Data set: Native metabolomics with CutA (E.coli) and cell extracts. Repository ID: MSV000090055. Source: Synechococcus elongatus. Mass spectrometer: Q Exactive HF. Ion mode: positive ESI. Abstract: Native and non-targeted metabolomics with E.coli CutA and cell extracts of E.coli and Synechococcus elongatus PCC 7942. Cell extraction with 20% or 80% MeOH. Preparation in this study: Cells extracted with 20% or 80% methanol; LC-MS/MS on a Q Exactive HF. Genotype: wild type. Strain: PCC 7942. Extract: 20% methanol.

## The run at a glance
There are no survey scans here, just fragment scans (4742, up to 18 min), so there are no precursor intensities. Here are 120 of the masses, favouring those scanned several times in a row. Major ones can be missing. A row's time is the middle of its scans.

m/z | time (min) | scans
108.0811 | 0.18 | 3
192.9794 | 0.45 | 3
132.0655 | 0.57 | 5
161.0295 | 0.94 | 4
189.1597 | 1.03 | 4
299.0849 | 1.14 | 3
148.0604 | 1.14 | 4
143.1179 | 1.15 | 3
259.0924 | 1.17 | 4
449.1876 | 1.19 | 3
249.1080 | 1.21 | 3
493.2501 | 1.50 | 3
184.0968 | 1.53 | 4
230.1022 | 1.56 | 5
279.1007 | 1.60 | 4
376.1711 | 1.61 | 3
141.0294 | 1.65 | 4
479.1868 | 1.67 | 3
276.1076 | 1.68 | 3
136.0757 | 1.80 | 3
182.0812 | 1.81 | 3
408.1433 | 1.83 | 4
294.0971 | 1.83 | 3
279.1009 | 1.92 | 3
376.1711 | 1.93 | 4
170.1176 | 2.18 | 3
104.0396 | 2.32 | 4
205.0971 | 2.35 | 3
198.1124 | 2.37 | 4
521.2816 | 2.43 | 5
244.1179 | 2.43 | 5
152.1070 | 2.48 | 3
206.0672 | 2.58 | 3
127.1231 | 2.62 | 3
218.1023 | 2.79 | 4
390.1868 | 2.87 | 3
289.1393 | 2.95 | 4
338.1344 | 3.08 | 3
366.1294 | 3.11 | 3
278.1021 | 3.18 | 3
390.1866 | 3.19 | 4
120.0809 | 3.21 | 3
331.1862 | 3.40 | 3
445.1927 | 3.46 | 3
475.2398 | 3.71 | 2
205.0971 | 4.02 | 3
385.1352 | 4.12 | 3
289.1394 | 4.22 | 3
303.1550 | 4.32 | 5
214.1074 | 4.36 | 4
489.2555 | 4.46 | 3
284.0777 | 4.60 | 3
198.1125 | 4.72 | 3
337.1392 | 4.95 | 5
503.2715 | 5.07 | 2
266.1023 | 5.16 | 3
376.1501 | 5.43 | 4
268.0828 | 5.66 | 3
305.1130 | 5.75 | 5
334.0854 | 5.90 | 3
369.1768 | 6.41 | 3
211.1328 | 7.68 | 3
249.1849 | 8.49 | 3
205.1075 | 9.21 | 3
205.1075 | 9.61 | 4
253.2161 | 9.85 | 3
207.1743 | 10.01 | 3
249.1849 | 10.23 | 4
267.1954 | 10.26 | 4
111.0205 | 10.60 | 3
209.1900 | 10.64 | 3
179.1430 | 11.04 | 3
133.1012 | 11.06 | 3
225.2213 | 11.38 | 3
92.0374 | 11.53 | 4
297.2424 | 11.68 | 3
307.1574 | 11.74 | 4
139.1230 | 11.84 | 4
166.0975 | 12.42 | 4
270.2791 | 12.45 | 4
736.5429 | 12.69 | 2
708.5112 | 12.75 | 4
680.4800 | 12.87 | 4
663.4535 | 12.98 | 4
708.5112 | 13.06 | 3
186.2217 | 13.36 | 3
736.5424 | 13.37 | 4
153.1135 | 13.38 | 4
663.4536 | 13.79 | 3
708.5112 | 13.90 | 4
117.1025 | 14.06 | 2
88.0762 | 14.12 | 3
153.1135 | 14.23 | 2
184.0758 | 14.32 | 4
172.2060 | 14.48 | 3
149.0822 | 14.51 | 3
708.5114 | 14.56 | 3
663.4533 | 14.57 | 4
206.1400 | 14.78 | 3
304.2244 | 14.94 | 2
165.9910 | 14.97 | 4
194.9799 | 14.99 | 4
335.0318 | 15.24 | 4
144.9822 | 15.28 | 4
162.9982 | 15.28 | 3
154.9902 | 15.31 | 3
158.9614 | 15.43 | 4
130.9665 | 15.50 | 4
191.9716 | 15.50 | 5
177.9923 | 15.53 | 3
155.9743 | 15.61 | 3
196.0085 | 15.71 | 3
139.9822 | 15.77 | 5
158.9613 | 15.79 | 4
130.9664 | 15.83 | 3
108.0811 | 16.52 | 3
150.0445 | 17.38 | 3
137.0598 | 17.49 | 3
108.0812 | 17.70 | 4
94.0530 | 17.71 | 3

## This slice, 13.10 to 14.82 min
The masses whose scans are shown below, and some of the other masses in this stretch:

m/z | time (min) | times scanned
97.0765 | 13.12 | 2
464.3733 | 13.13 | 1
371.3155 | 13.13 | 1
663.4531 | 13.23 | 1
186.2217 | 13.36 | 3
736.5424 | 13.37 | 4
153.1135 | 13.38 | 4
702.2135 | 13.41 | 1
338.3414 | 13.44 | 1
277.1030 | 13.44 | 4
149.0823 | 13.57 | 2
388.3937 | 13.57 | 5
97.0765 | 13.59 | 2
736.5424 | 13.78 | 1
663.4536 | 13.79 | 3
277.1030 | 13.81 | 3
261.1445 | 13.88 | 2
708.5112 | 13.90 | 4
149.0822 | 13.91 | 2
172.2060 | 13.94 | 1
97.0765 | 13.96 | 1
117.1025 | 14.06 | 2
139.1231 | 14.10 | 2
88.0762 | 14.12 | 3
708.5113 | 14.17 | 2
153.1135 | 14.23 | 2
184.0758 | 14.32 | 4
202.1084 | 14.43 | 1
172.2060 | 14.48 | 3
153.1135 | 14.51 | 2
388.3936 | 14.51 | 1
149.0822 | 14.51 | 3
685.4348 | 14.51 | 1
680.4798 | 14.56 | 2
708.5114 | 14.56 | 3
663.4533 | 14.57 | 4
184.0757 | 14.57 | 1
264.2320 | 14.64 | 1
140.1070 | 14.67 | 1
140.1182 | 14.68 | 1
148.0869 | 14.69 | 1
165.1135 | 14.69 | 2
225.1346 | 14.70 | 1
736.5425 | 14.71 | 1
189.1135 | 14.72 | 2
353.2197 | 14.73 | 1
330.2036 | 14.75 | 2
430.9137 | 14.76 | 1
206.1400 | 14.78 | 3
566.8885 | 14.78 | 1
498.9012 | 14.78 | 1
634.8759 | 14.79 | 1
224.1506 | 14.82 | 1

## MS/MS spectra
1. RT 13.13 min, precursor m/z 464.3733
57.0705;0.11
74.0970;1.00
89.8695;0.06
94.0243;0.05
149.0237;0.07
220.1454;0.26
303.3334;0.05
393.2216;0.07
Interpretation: Best ion formula, uncertain: C28H50NO4+.
Assigned peaks:
220.1454 = C14H20O2+•
149.0237 = C8H5O3+
74.0970 = C4H12N+
57.0705 = C4H9+

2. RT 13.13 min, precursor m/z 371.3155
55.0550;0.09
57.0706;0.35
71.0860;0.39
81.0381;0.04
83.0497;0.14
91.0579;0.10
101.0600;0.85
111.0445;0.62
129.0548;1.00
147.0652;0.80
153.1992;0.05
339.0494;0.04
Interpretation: [M+H]+ of Di(2-ethylhexyl) adipate (C22H42O4); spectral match. CCCCC(CC)COC(=O)CCCCC(=O)OCC(CC)CCCC.
Assigned peaks:
147.0652 = C6H11O4+
129.0548 = C6H9O3+
111.0445 = C6H7O2+
101.0600 = C5H9O2+
83.0497 = C5H7O+
71.0860 = C5H11+
57.0706 = C4H9+ (*CCCC)
55.0550 = C4H7+

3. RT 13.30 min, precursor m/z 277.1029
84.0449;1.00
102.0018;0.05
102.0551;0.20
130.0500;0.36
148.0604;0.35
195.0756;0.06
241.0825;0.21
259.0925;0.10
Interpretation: [M+H]+ of C10H16N2O7; best candidate, uncertain: .gamma.-Glutamyl-L-glutamic Acid, NC(CCC(=O)NC(CCC(=O)O)C(=O)O)C(=O)O. Likely class: Carboxylic acids and derivatives.
Structure candidates for C10H16N2O7 [M+H]+, most likely first:
56% .gamma.-Glutamyl-L-glutamic Acid, NC(CCC(=O)NC(CCC(=O)O)C(=O)O)C(=O)O
5% Glu-glu, NC(CCC(=O)O)C(=O)NC(CCC(=O)O)C(=O)O
39% not listed
Assigned peaks:
259.0925 = C10H15N2O6+ (loss of H2O)
241.0825 = C10H13N2O5+ (loss of 2 H2O)
148.0604 = C5H10NO4+ (loss of C5H7NO3)
130.0500 = C5H8NO3+ (loss of C5H9NO4)
102.0551 = C4H8NO2+ (loss of C6H9NO5)
84.0449 = C4H6NO+ (loss of C6H11NO6)

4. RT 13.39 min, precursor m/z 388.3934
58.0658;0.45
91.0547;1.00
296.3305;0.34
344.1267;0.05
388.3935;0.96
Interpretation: N-Benzyldimethylstearyl ammonium, CCCCCCCCCCCCCCCCCC[N+](C)(C)Cc1ccccc1 or a close isomer (C27H50N, [M]+).
Assigned peaks:
388.3935 = C27H50N+ (precursor)
91.0547 = C7H7+
58.0658 = C3H8N+

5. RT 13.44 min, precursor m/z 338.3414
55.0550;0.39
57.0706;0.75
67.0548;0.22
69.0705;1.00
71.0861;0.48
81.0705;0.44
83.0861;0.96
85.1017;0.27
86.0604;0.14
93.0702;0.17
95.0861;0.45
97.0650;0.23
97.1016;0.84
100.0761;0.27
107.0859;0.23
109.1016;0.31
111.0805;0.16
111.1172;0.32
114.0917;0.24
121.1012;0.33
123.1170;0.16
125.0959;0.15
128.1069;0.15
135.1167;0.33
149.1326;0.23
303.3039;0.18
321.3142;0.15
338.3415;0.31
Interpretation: Likely the lipid FA 22:1 amide (C22H43NO, [M+H]+).
Assigned peaks:
338.3415 = C22H44NO+ (precursor)
149.1326 = C11H17+
135.1167 = C10H15+
128.1069 = C7H14NO+
125.0959 = C8H13O+
123.1170 = C9H15+
121.1012 = C9H13+
114.0917 = C6H12NO+
111.1172 = C8H15+
111.0805 = C7H11O+
109.1016 = C8H13+
107.0859 = C8H11+
100.0761 = C5H10NO+
97.1016 = C7H13+
97.0650 = C6H9O+
95.0861 = C7H11+
93.0702 = C7H9+
86.0604 = C4H8NO+
85.1017 = C6H13+
83.0861 = C6H11+
81.0705 = C6H9+
71.0861 = C5H11+
69.0705 = C5H9+
67.0548 = C5H7+
57.0706 = C4H9+
55.0550 = C4H7+

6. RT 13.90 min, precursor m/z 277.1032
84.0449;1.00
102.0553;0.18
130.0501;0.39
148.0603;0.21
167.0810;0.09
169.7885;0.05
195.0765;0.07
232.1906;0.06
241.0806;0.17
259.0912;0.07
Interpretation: [M+H]+ of C10H16N2O7; best candidate, uncertain: .gamma.-Glutamyl-L-glutamic Acid, NC(CCC(=O)NC(CCC(=O)O)C(=O)O)C(=O)O.
Structure candidates for C10H16N2O7 [M+H]+, most likely first:
56% .gamma.-Glutamyl-L-glutamic Acid, NC(CCC(=O)NC(CCC(=O)O)C(=O)O)C(=O)O
5% Glu-glu, NC(CCC(=O)O)C(=O)NC(CCC(=O)O)C(=O)O
39% not listed
Assigned peaks:
195.0765 = C9H11N2O3+
167.0810 = C8H11N2O2+ (loss of C2H6O5)
148.0603 = C5H10NO4+ (loss of C5H7NO3)
130.0501 = C5H8NO3+ (loss of C5H9NO4)
102.0553 = C4H8NO2+ (loss of C6H9NO5)
84.0449 = C4H6NO+ (loss of C6H11NO6)

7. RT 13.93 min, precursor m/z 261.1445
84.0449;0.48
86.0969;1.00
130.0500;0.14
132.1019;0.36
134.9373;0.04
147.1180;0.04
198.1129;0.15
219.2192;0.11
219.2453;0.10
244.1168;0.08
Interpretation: [M+H]+ of C11H20N2O5; a weak lead is 2-[[(4S)-4-amino-4-carboxybutanoyl]amino]hexanoic acid, CCCCC(NC(=O)CCC(N)C(=O)O)C(=O)O or something close to it. Likely class: Carboxylic acids and derivatives.
Assigned peaks:
198.1129 = C10H16NO3+ (loss of CH5NO2)
132.1019 = C6H14NO2+ (loss of C5H7NO3)
130.0500 = C5H8NO3+ (loss of C6H13NO2)
86.0969 = C5H12N+ (loss of C6H9NO5)
84.0449 = C4H6NO+ (loss of C7H15NO4)

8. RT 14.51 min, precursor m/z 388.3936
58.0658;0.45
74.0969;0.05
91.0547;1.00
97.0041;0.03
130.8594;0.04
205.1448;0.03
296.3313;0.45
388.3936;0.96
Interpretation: N-Benzyldimethylstearyl ammonium, CCCCCCCCCCCCCCCCCC[N+](C)(C)Cc1ccccc1 or a close isomer (C27H50N, [M]+). Likely class: Benzene and substituted derivatives.
Assigned peaks:
388.3936 = C27H50N+ (precursor)
296.3313 = C20H42N+ (loss of C7H8)
91.0547 = C7H7+
74.0969 = C4H12N+
58.0658 = C3H8N+

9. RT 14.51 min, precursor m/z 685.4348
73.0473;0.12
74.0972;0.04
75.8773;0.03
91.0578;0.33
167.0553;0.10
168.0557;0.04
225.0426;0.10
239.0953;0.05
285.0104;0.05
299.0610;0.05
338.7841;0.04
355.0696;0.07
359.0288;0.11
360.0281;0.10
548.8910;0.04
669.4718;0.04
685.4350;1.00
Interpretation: Likely siloxane background ion.

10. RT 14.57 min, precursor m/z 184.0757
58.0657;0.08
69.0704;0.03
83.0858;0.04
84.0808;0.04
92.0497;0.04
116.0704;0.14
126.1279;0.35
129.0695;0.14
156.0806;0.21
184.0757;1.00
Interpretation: Best ion formula, uncertain: C12H10NO+.

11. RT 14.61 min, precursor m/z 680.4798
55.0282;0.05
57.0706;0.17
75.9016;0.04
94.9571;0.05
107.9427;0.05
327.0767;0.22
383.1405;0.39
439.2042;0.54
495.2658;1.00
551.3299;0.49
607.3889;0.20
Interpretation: Tris(2,4-di-tert-butylphenyl)phosphate, CC(C)(C)c1ccc(OP(=O)(Oc2ccc(C(C)(C)C)cc2C(C)(C)C)Oc2ccc(C(C)(C)C)cc2C(C)(C)C)c(C(C)(C)C)c1 or a close isomer (C42H63O4P, [M+NH4]+). Likely class: Organic phosphoric acids and derivatives.
Structure candidates for C42H63O4P [M+NH4]+, most likely first:
41% Tris(2,4-di-tert-butylphenyl)phosphate, CC(C)(C)c1ccc(OP(=O)(Oc2ccc(C(C)(C)C)cc2C(C)(C)C)Oc2ccc(C(C)(C)C)cc2C(C)(C)C)c(C(C)(C)C)c1
59% not listed
Assigned peaks:
551.3299 = C34H48O4P+ (loss of C8H19N)
495.2658 = C30H40O4P+ (loss of C12H27N)
439.2042 = C26H32O4P+
383.1405 = C22H24O4P+
57.0706 = C4H9+

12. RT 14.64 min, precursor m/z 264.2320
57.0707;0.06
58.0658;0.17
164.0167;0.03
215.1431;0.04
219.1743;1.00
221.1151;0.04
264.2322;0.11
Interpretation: [M+H]+ of C17H29NO; best candidate, uncertain: 2,6-ditert-butyl-4-(ethylaminomethyl)phenol, CCNCc1cc(C(C)(C)C)c(O)c(C(C)(C)C)c1. Likely class: Benzene and substituted derivatives.
Structure candidates for C17H29NO [M+H]+, most likely first:
51% 2,6-ditert-butyl-4-(ethylaminomethyl)phenol, CCNCc1cc(C(C)(C)C)c(O)c(C(C)(C)C)c1
27% CN(C)Cc1cc(C(C)(C)C)c(O)c(C(C)(C)C)c1
22% not listed
Assigned peaks:
264.2322 = C17H30NO+ (precursor)
219.1743 = C15H23O+ (loss of C2H7N)
58.0658 = C3H8N+
57.0707 = C4H9+

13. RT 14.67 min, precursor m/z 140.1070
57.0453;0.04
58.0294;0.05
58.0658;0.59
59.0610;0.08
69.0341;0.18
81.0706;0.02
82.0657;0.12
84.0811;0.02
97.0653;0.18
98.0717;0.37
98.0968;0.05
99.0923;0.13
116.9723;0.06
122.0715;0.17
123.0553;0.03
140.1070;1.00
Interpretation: Composition C8H14NO+; not identified further.
Assigned peaks:
140.1070 = C8H14NO+ (precursor)
98.0968 = C6H12N+ (loss of C2H2O)
97.0653 = C6H9O+ (loss of C2H5N)
84.0811 = C5H10N+ (loss of C3H4O)
82.0657 = C5H8N+ (loss of C3H6O)
69.0341 = C4H5O+ (loss of C4H9N)
58.0658 = C3H8N+ (loss of C5H6O)
58.0294 = C2H4NO+ (loss of C6H10)

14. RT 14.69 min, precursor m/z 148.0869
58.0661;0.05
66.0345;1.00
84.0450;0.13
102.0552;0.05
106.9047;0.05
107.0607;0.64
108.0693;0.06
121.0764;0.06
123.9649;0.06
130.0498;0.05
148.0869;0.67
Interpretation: Composition C8H10N3+; not identified further.
Assigned peaks:
148.0869 = C8H10N3+ (precursor)
121.0764 = C7H9N2+ (loss of HCN)
107.0607 = C6H7N2+ (loss of C2H3N)
66.0345 = C4H4N+ (loss of C4H6N2)

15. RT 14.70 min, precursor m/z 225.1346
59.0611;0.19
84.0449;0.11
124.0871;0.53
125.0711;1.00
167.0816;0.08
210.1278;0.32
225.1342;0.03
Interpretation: Composition C10H17N4O2+; not identified further. Another ion of the same compound would help confirm this.
Assigned peaks:
225.1342 = C10H17N4O2+ (precursor)
167.0816 = C8H11N2O2+ (loss of C2H6N2)
125.0711 = C6H9N2O+ (loss of C4H8N2O)
124.0871 = C6H10N3+ (loss of C4H7NO2)
84.0449 = C4H6NO+ (loss of C6H11N3O)
59.0611 = C2H7N2+ (loss of C8H10N2O2)

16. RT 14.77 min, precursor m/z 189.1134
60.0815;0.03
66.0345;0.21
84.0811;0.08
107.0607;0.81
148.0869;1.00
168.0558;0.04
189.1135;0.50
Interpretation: Composition C10H13N4+; not identified further.
Assigned peaks:
189.1135 = C10H13N4+ (precursor)
148.0869 = C8H10N3+ (loss of C2H3N)
107.0607 = C6H7N2+ (loss of C4H6N2)
84.0811 = C5H10N+ (loss of C5H3N3)
66.0345 = C4H4N+ (loss of C6H9N3)

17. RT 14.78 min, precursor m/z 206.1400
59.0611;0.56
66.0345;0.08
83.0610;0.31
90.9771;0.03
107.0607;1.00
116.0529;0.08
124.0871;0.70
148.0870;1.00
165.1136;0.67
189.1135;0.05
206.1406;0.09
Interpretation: Composition C10H16N5+; not identified further.
Assigned peaks:
206.1406 = C10H16N5+ (precursor)
189.1135 = C10H13N4+ (loss of NH3)
165.1136 = C8H13N4+ (loss of C2H3N)
148.0870 = C8H10N3+ (loss of C2H6N2)
124.0871 = C6H10N3+ (loss of C4H6N2)
107.0607 = C6H7N2+ (loss of C4H9N3)
83.0610 = C4H7N2+ (loss of C6H9N3)
66.0345 = C4H4N+ (loss of C6H12N4)
59.0611 = C2H7N2+ (loss of C8H9N3)

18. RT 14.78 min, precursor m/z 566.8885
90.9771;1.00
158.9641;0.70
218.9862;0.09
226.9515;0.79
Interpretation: Likely salt cluster ion.

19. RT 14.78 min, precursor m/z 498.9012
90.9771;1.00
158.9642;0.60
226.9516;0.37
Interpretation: Likely salt cluster ion.

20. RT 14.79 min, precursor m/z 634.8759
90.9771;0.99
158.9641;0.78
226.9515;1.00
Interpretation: Likely salt cluster ion.

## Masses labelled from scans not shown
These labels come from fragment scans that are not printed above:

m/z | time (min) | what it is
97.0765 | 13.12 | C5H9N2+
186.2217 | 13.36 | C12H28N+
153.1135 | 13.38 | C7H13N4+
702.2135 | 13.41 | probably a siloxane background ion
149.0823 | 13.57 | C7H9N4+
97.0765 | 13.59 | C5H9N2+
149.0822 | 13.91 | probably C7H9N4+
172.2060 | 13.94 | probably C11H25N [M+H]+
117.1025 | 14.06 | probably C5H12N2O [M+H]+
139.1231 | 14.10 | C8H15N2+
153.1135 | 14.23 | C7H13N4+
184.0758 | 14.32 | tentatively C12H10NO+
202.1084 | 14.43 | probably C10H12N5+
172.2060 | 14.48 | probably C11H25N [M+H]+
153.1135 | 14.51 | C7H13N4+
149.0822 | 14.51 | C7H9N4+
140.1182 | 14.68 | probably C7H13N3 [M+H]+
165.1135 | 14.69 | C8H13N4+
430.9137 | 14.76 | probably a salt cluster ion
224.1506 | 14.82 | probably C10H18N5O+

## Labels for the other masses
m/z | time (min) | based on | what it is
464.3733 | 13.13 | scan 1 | tentatively C28H50NO4+
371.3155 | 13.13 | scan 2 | putatively Di(2-ethylhexyl) adipate, C22H42O4 [M+H]+, usually a lab contaminant
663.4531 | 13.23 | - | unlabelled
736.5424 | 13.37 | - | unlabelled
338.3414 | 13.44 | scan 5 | likely FA 22:1 amide, C22H43NO [M+H]+, usually a lab contaminant
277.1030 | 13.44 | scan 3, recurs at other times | tentatively .gamma.-Glutamyl-L-glutamic Acid, C10H16N2O7 [M+H]+ (perhaps background, or a peak's tail)
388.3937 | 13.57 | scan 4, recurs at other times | N-Benzyldimethylstearyl ammonium or an isomer, C27H50N [M]+, usually a lab contaminant (perhaps background, or a peak's tail)
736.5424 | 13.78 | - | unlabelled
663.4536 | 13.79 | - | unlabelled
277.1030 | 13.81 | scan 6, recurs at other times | tentatively .gamma.-Glutamyl-L-glutamic Acid, C10H16N2O7 [M+H]+ (perhaps background, or a peak's tail)
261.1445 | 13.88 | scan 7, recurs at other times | tentatively 2-[[(4S)-4-amino-4-carboxybutanoyl]amino]hexanoic acid or an isomer, C11H20N2O5 [M+H]+ (perhaps background, or a peak's tail)
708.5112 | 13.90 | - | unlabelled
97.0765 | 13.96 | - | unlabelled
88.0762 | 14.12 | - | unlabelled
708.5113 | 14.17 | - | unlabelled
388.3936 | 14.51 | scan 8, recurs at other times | N-Benzyldimethylstearyl ammonium or an isomer, C27H50N [M]+, usually a lab contaminant (perhaps background, or a peak's tail)
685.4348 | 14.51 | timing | probably [M+Na]+ of the molecule that gives 680.4798 (Tris(2,4-di-tert-butylphenyl)phosphate or an isomer), usually a lab contaminant
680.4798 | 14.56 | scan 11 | Tris(2,4-di-tert-butylphenyl)phosphate or an isomer, C42H63O4P [M+NH4]+, usually a lab contaminant
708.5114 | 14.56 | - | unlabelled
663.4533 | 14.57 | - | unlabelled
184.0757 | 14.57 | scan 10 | tentatively C12H10NO+
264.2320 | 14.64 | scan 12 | tentatively 2,6-ditert-butyl-4-(ethylaminomethyl)phenol, C17H29NO [M+H]+, usually a lab contaminant
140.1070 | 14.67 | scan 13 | C8H14NO+
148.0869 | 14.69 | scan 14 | C8H10N3+
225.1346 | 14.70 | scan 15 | probably C10H17N4O2+
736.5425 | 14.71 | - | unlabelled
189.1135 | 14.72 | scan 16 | C10H13N4+
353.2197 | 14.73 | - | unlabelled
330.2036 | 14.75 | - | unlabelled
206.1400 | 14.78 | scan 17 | C10H16N5+
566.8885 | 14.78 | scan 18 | probably a salt cluster ion
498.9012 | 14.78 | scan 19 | probably a salt cluster ion
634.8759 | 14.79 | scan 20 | probably a salt cluster ion

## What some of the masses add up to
- At 14.56 min, 2 masses probably come from one molecule, Tris(2,4-di-tert-butylphenyl)phosphate or an isomer (C42H63O4P), usually a lab contaminant: 680.4798 [M+NH4]+ and 685.4348 [M+Na]+.